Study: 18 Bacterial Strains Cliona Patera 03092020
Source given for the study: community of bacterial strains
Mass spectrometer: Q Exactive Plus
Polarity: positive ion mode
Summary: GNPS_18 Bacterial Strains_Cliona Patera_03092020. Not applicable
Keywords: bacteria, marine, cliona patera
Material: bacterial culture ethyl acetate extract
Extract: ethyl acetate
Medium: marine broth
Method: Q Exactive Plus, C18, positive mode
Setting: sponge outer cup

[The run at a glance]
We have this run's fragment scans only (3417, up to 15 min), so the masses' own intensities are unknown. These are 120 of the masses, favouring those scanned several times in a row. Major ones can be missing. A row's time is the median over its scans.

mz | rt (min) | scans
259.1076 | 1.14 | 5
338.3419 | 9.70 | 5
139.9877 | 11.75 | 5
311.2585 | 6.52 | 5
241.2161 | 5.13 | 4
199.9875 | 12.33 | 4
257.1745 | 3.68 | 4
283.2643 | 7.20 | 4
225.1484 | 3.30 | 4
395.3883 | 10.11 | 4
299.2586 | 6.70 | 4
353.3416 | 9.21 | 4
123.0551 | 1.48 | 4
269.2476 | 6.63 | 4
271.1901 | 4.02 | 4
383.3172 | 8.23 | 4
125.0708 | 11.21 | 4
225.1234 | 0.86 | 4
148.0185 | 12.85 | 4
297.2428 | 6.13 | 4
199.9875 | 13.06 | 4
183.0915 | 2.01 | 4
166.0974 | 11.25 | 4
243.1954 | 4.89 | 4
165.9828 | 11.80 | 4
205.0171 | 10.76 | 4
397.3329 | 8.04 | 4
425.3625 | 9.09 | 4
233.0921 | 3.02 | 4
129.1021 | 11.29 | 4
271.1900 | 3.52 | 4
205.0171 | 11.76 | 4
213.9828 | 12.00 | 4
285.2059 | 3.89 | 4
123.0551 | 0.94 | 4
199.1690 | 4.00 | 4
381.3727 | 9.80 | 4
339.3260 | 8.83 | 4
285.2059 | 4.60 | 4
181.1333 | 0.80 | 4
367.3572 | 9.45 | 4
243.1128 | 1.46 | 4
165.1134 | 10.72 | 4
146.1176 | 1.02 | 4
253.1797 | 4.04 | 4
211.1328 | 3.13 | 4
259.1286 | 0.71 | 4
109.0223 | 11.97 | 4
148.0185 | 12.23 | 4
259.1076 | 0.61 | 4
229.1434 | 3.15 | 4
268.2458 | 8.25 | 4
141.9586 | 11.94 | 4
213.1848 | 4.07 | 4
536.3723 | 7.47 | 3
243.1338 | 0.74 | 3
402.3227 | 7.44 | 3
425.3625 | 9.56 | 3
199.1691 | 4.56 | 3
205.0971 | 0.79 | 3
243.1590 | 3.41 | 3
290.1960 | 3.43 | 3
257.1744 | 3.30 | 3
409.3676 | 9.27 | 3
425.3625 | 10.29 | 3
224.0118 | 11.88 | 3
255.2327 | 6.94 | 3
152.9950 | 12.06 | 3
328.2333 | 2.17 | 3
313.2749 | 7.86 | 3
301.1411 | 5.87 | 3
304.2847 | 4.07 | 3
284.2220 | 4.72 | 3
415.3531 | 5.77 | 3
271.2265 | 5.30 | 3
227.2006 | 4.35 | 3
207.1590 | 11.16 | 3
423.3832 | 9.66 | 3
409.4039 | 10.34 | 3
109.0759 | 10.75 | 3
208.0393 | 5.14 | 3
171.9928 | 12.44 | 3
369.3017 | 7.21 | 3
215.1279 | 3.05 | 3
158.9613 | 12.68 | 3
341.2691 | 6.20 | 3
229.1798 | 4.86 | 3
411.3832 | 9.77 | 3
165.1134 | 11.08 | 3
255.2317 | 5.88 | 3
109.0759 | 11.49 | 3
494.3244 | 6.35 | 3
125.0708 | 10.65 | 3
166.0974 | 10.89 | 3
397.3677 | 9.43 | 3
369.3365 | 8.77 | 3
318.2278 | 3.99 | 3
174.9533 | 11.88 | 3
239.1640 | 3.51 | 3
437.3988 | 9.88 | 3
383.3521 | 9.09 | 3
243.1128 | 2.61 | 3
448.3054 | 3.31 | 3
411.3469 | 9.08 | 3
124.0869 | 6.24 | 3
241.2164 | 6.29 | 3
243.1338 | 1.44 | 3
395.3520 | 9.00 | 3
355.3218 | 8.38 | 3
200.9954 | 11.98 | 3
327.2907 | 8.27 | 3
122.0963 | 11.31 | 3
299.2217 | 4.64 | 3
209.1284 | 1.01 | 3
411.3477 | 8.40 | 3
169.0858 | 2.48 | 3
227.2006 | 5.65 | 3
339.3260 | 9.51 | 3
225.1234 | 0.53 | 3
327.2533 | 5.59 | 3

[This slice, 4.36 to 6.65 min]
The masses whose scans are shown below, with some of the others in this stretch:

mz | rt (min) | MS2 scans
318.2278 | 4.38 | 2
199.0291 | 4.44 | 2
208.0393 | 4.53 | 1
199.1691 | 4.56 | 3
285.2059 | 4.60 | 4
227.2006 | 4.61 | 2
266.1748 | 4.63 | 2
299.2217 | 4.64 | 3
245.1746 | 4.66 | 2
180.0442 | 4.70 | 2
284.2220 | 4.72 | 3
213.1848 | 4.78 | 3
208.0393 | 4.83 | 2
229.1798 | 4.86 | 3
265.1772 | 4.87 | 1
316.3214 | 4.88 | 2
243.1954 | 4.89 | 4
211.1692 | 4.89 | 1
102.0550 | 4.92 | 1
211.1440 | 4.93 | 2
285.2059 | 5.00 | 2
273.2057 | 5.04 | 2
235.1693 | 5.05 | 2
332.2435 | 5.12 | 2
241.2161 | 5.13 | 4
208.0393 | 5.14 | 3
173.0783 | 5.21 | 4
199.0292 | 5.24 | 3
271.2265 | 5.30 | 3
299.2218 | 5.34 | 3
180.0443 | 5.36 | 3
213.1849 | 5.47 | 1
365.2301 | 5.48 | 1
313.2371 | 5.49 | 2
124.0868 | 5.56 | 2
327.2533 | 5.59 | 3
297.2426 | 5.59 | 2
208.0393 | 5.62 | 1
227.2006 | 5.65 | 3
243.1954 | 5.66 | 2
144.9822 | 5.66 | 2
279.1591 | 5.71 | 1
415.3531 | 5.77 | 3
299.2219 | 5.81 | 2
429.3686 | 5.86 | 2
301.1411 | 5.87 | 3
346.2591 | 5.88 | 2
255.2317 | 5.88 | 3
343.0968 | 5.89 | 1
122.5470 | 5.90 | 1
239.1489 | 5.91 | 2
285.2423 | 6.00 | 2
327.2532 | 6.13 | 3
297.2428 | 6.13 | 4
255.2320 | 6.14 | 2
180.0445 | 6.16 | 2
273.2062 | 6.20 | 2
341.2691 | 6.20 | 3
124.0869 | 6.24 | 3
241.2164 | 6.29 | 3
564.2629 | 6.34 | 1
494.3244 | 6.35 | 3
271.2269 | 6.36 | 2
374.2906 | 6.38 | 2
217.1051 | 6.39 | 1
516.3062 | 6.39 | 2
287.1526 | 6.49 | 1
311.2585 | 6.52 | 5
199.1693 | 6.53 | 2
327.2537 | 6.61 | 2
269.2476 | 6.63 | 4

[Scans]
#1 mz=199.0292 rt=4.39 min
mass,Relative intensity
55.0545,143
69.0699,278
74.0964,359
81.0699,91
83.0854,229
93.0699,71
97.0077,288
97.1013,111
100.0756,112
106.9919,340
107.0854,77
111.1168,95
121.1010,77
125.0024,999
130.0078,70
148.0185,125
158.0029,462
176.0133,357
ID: By mass alone: 55.0545 C4H7+.

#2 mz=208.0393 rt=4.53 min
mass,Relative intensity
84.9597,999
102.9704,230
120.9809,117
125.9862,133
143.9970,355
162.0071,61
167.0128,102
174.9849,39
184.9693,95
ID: Probably not a sample metabolite as such: calcium adduct ion, CaC7H10N3O2+. Confidence 0.80.

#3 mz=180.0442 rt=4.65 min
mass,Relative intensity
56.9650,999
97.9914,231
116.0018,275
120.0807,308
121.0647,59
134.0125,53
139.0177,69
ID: Probably not a sample metabolite as such: calcium adduct ion, CaC6H10N3O+. Confidence 0.77.

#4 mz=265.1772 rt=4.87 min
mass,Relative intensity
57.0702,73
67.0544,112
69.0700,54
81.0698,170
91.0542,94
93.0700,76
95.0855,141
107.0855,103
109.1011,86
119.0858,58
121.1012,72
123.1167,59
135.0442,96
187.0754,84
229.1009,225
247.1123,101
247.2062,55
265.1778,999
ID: Tentative composition C14H26NaO3+. This scan alone may not settle the call. Confidence 0.77.
Peak formulas, by exact mass: 265.1778 C14H26NaO3+ precursor; 123.1167 C9H15+ (loss of C5H11NaO3); 121.1012 C9H13+; 119.0858 C9H11+; 109.1011 C8H13+ (loss of C6H13NaO3); 107.0855 C8H11+; 95.0855 C7H11+ (loss of C7H15NaO3); 93.0700 C7H9+; 91.0542 C7H7+; 81.0698 C6H9+ (loss of C8H17NaO3); 69.0700 C5H9+ (loss of C9H17NaO3); 67.0544 C5H7+ (loss of C9H19NaO3); 57.0702 C4H9+

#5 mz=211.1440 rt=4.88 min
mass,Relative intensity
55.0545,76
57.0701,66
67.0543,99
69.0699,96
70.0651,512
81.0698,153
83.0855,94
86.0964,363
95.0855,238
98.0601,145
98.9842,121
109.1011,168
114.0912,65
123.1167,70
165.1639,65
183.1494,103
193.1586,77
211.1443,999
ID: Likely Cyclo(proline-leucine), CC(C)CC1NC(=O)C2CCCN2C1=O or a close isomer (C11H18N2O2, [M+H]+). Confidence 0.82.
Chance of each structure for C11H18N2O2 [M+H]+: 48% Cyclo(proline-leucine), CC(C)CC1NC(=O)C2CCCN2C1=O; 52% other
Peak formulas, by exact mass: 211.1443 C11H19N2O2+ precursor; 183.1494 C10H19N2O+ (loss of CO); 123.1167 C9H15+ (loss of C2H4N2O2); 114.0912 C6H12NO+ (loss of C5H7NO); 109.1011 C8H13+ (loss of C3H6N2O2); 98.0601 C5H8NO+ (loss of C6H11NO); 95.0855 C7H11+ (loss of C4H8N2O2); 86.0964 C5H12N+ (loss of C6H7NO2); 83.0855 C6H11+ (loss of C5H8N2O2); 81.0698 C6H9+ (loss of C5H10N2O2); 70.0651 C4H8N+ (loss of C7H11NO2); 69.0699 C5H9+ (loss of C6H10N2O2); 67.0543 C5H7+ (loss of C6H12N2O2); 57.0701 C4H9+ (loss of C7H10N2O2); 55.0545 C4H7+ (loss of C7H12N2O2)

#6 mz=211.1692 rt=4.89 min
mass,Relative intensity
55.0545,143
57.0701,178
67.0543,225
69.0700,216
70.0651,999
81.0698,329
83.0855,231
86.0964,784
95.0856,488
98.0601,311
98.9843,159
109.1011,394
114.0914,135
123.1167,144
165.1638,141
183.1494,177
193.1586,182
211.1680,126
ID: Precursor loses H2O to 193.1586, CH2O2 to 165.1638. By mass alone: 165.1638 C12H21+, 123.1167 C9H15+, 109.1011 C8H13+, 95.0856 C7H11+, 83.0855 C6H11+, 81.0698 C6H9+, 69.0700 C5H9+, 67.0543 C5H7+, 57.0701 C4H9+, 55.0545 C4H7+.

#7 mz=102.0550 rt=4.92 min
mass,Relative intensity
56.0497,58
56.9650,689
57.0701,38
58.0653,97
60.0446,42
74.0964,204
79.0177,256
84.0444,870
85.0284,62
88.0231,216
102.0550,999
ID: Tentative composition C4H8NO2+.

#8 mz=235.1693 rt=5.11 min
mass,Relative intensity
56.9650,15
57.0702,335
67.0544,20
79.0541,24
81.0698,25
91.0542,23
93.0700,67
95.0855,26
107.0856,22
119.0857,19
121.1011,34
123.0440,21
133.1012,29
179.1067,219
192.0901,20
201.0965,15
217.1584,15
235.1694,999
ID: Ion formula C15H23O2+; adduct and structure open. This scan alone may not settle the call. Confidence 0.98.
Peak formulas, by exact mass: 235.1694 C15H23O2+ precursor; 217.1584 C15H21O+ (loss of H2O); 179.1067 C11H15O2+ (loss of C4H8); 133.1012 C10H13+ (loss of C5H10O2); 123.0440 C7H7O2+ (loss of C8H16); 121.1011 C9H13+ (loss of C6H10O2); 119.0857 C9H11+ (loss of C6H12O2); 107.0856 C8H11+ (loss of C7H12O2); 95.0855 C7H11+ (loss of C8H12O2); 93.0700 C7H9+ (loss of C8H14O2); 91.0542 C7H7+ (loss of C8H16O2); 81.0698 C6H9+ (loss of C9H14O2); 79.0541 C6H7+ (loss of C9H16O2); 67.0544 C5H7+ (loss of C10H16O2); 57.0702 C4H9+ (loss of C11H14O2)

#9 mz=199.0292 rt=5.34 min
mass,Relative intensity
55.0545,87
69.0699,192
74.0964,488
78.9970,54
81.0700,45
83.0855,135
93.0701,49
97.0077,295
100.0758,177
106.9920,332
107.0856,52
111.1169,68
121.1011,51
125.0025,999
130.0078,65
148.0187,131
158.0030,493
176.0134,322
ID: By mass alone: 55.0545 C4H7+.

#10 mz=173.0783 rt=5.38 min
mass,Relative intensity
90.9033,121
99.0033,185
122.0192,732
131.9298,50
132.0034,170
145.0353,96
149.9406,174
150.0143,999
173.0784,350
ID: Tentative composition C6H14NaO4+. This ion alone may not settle the call. Much of the strong signal is not assigned to this ion.

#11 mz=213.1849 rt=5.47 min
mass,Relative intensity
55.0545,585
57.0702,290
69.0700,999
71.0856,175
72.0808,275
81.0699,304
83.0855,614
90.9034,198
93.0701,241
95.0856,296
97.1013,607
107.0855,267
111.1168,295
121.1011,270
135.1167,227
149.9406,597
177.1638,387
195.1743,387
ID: Precursor loses H2O to 195.1743, 2 H2O to 177.1638. By mass alone: 111.1168 C8H15+, 97.1013 C7H13+, 95.0856 C7H11+, 83.0855 C6H11+, 81.0699 C6H9+, 71.0856 C5H11+, 69.0700 C5H9+, 57.0702 C4H9+, 55.0545 C4H7+.

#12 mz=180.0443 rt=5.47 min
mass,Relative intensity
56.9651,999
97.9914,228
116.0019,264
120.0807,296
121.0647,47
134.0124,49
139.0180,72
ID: Probably not a sample metabolite as such: calcium adduct ion, CaC6H10N3O+. Confidence 0.77.

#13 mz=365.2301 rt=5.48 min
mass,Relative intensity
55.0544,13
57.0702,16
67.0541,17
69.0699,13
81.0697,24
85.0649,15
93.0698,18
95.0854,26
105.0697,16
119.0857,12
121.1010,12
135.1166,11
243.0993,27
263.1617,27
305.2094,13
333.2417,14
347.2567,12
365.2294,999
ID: Tentative composition C19H34NaO5+. Confidence 0.56.
Peak formulas, by exact mass: 365.2294 C19H34NaO5+ precursor; 305.2094 C17H30NaO3+ (loss of C2H4O2); 263.1617 C14H24NaO3+ (loss of C5H10O2); 135.1166 C10H15+; 121.1010 C9H13+; 119.0857 C9H11+; 105.0697 C8H9+; 95.0854 C7H11+; 93.0698 C7H9+; 85.0649 C5H9O+; 81.0697 C6H9+; 69.0699 C5H9+; 67.0541 C5H7+; 57.0702 C4H9+; 55.0544 C4H7+

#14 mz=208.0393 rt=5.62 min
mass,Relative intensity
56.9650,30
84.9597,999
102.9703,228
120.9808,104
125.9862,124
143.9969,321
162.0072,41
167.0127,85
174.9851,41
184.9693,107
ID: Probably not a sample metabolite as such: calcium adduct ion, CaC7H10N3O2+. Confidence 0.80.

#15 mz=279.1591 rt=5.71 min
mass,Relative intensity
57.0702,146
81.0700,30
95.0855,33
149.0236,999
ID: Likely formula C16H22O4 ([M+H]+, ion C16H23O4+). Confidence 0.99.
Peak formulas, by exact mass: 149.0236 C8H5O3+ (loss of C8H18O); 57.0702 C4H9+

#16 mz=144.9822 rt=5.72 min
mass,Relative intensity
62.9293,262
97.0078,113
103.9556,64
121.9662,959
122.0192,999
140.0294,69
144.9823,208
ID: Likely inorganic or metal-containing ion. This scan alone may not settle the call. Confidence 0.76.

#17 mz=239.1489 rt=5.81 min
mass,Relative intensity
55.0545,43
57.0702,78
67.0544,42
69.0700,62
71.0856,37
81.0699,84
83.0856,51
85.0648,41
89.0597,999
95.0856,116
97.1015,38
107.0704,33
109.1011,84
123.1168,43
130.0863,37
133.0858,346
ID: [M+H]+ of C10H22O6, probably pentaethylene glycol, OCCOCCOCCOCCOCCO. Confidence 0.85. Likely class: Organooxygen compounds.
Chance of each structure for C10H22O6 [M+H]+: 85% pentaethylene glycol, OCCOCCOCCOCCOCCO; 15% other
Peak formulas, by exact mass: 133.0858 C6H13O3+ (loss of C4H10O3); 123.1168 C9H15+; 109.1011 C8H13+; 95.0856 C7H11+; 89.0597 C4H9O2+ (loss of C6H14O4); 85.0648 C5H9O+; 83.0856 C6H11+; 81.0699 C6H9+; 69.0700 C5H9+; 67.0544 C5H7+; 57.0702 C4H9+ (loss of C6H14O6); 55.0545 C4H7+

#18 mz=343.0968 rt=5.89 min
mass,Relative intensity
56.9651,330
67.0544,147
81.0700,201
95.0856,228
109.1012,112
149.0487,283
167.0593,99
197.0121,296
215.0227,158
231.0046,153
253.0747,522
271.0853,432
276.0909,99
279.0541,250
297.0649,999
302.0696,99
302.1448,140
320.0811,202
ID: Probably not a sample metabolite as such: calcium adduct ion, CaC16H19N2O4+. Confidence 0.55.

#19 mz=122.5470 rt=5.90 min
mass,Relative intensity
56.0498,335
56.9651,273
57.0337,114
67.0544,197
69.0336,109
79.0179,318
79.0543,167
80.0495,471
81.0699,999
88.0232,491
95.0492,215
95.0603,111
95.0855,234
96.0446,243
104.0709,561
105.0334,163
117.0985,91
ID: No annotation.

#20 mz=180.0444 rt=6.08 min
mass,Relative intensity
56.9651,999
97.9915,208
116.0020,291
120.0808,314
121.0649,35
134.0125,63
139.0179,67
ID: Probably not a sample metabolite as such: calcium adduct ion, CaC6H10N3O+. Confidence 0.77.

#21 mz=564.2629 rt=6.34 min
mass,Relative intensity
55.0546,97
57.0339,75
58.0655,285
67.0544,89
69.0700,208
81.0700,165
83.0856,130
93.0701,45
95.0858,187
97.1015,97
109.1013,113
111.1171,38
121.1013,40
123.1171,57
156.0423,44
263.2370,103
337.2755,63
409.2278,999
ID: By mass alone: 123.1171 C9H15+, 109.1013 C8H13+, 97.1015 C7H13+, 95.0858 C7H11+, 83.0856 C6H11+, 81.0700 C6H9+, 69.0700 C5H9+, 67.0544 C5H7+, 58.0655 C3H8N+, 57.0339 C3H5O+, 55.0546 C4H7+. Ranked ion formulas (unconfirmed): C29H42NO8S+ 0.22.

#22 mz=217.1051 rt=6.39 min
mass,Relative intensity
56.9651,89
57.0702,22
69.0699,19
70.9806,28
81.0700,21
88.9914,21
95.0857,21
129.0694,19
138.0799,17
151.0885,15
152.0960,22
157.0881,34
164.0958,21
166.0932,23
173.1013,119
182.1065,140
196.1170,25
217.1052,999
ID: By mass alone: 129.0694 C10H9+, 81.0700 C6H9+, 57.0702 C4H9+.

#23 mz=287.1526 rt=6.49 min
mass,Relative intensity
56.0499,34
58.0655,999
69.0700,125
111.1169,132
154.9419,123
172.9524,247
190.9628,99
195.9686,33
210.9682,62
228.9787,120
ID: By mass alone: 111.1169 C8H15+, 69.0700 C5H9+, 58.0655 C3H8N+.

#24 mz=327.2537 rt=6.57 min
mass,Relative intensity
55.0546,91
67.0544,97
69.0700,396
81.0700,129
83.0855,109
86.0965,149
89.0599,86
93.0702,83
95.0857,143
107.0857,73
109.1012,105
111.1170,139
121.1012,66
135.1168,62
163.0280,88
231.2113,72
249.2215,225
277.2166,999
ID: By mass alone: 135.1168 C10H15+, 121.1012 C9H13+, 111.1170 C8H15+, 109.1012 C8H13+, 107.0857 C8H11+, 95.0857 C7H11+, 93.0702 C7H9+, 89.0599 C4H9O2+, 86.0965 C5H12N+, 83.0855 C6H11+, 81.0700 C6H9+, 69.0700 C5H9+, 67.0544 C5H7+, 55.0546 C4H7+.

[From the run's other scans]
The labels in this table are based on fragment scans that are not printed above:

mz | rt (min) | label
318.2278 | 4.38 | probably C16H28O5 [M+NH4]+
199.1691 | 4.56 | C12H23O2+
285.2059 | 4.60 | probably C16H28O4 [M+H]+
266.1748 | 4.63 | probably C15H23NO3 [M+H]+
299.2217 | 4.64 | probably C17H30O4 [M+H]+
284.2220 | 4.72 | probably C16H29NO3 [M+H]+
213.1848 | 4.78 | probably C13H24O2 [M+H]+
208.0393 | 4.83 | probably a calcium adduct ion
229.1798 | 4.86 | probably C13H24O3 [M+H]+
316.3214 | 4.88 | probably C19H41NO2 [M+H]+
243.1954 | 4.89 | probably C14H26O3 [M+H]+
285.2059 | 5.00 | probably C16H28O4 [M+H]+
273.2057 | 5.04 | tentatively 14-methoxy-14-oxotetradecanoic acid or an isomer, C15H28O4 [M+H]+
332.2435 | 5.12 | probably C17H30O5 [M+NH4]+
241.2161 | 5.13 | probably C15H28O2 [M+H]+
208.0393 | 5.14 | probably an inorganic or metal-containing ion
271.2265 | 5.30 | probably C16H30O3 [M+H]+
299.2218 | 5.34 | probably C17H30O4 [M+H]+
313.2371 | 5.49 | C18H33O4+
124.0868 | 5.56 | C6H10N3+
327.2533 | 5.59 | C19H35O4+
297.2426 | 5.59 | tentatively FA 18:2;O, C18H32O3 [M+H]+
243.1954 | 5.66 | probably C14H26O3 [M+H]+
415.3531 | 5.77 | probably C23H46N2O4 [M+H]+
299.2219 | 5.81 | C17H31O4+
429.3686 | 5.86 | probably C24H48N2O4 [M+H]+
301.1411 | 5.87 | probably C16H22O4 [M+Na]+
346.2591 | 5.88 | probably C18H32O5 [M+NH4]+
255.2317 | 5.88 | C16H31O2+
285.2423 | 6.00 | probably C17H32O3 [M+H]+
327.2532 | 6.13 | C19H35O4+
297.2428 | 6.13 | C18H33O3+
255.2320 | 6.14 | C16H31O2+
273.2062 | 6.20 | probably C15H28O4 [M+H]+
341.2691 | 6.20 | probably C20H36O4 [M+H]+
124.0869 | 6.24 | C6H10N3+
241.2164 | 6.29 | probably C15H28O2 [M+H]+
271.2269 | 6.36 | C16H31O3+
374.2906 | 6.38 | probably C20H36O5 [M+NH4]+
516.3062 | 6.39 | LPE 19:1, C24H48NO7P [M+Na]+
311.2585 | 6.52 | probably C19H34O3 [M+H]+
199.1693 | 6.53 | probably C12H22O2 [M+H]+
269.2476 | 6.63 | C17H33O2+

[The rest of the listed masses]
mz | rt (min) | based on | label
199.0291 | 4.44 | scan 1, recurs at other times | no label (perhaps background, or a peak's tail)
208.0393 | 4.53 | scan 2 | probably a calcium adduct ion
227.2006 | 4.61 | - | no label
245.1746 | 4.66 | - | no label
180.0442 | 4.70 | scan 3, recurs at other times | probably a calcium adduct ion (perhaps background, or a peak's tail)
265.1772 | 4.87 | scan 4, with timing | probably [M+Na]+ of the molecule that gives 243.1954 (C14H26O3)
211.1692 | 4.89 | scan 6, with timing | probably [M+H-H2O]+ of the molecule that gives 229.1798 (C13H24O3)
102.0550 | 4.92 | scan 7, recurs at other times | tentatively C4H8NO2+ (perhaps background, or a peak's tail)
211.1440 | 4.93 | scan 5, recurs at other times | likely Cyclo(proline-leucine) or an isomer, C11H18N2O2 [M+H]+ (perhaps background, or a peak's tail)
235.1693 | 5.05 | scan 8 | probably C15H23O2+
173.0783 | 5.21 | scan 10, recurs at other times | tentatively C6H14NaO4+ (the spectrum may be mixed) (perhaps background, or a peak's tail)
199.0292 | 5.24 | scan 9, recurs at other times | no label (perhaps background, or a peak's tail)
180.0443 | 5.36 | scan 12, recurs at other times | probably a calcium adduct ion (perhaps background, or a peak's tail)
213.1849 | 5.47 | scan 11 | no label
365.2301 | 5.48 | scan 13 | tentatively C19H34NaO5+
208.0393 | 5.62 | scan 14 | probably a calcium adduct ion
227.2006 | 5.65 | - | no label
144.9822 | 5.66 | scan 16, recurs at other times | probably an inorganic or metal-containing ion (perhaps background, or a peak's tail)
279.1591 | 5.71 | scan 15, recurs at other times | probably C16H22O4 [M+H]+ (perhaps background, or a peak's tail)
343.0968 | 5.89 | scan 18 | probably a calcium adduct ion
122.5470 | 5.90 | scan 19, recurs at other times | no label (perhaps background, or a peak's tail)
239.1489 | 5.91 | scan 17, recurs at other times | likely pentaethylene glycol, C10H22O6 [M+H]+, usually a lab contaminant (perhaps background, or a peak's tail)
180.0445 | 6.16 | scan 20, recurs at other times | probably a calcium adduct ion (perhaps background, or a peak's tail)
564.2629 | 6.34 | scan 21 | no label
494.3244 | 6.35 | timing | probably [M+H]+ of the molecule that gives 516.3062 (LPE 19:1)
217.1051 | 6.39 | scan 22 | no label
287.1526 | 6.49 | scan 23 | no label
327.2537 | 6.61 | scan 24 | no label

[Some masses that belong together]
- At 4.86 min, 2 masses probably come from one molecule, C13H24O3: 229.1798 [M+H]+ and 211.1692 [M+H-H2O]+.
- At 4.89 min, 2 masses probably come from one molecule, C14H26O3: 243.1954 [M+H]+ and 265.1772 [M+Na]+.
- At 6.39 min, 2 masses probably come from one molecule, LPE 19:1 (C24H48NO7P): 516.3062 [M+Na]+ and 494.3244 [M+H]+.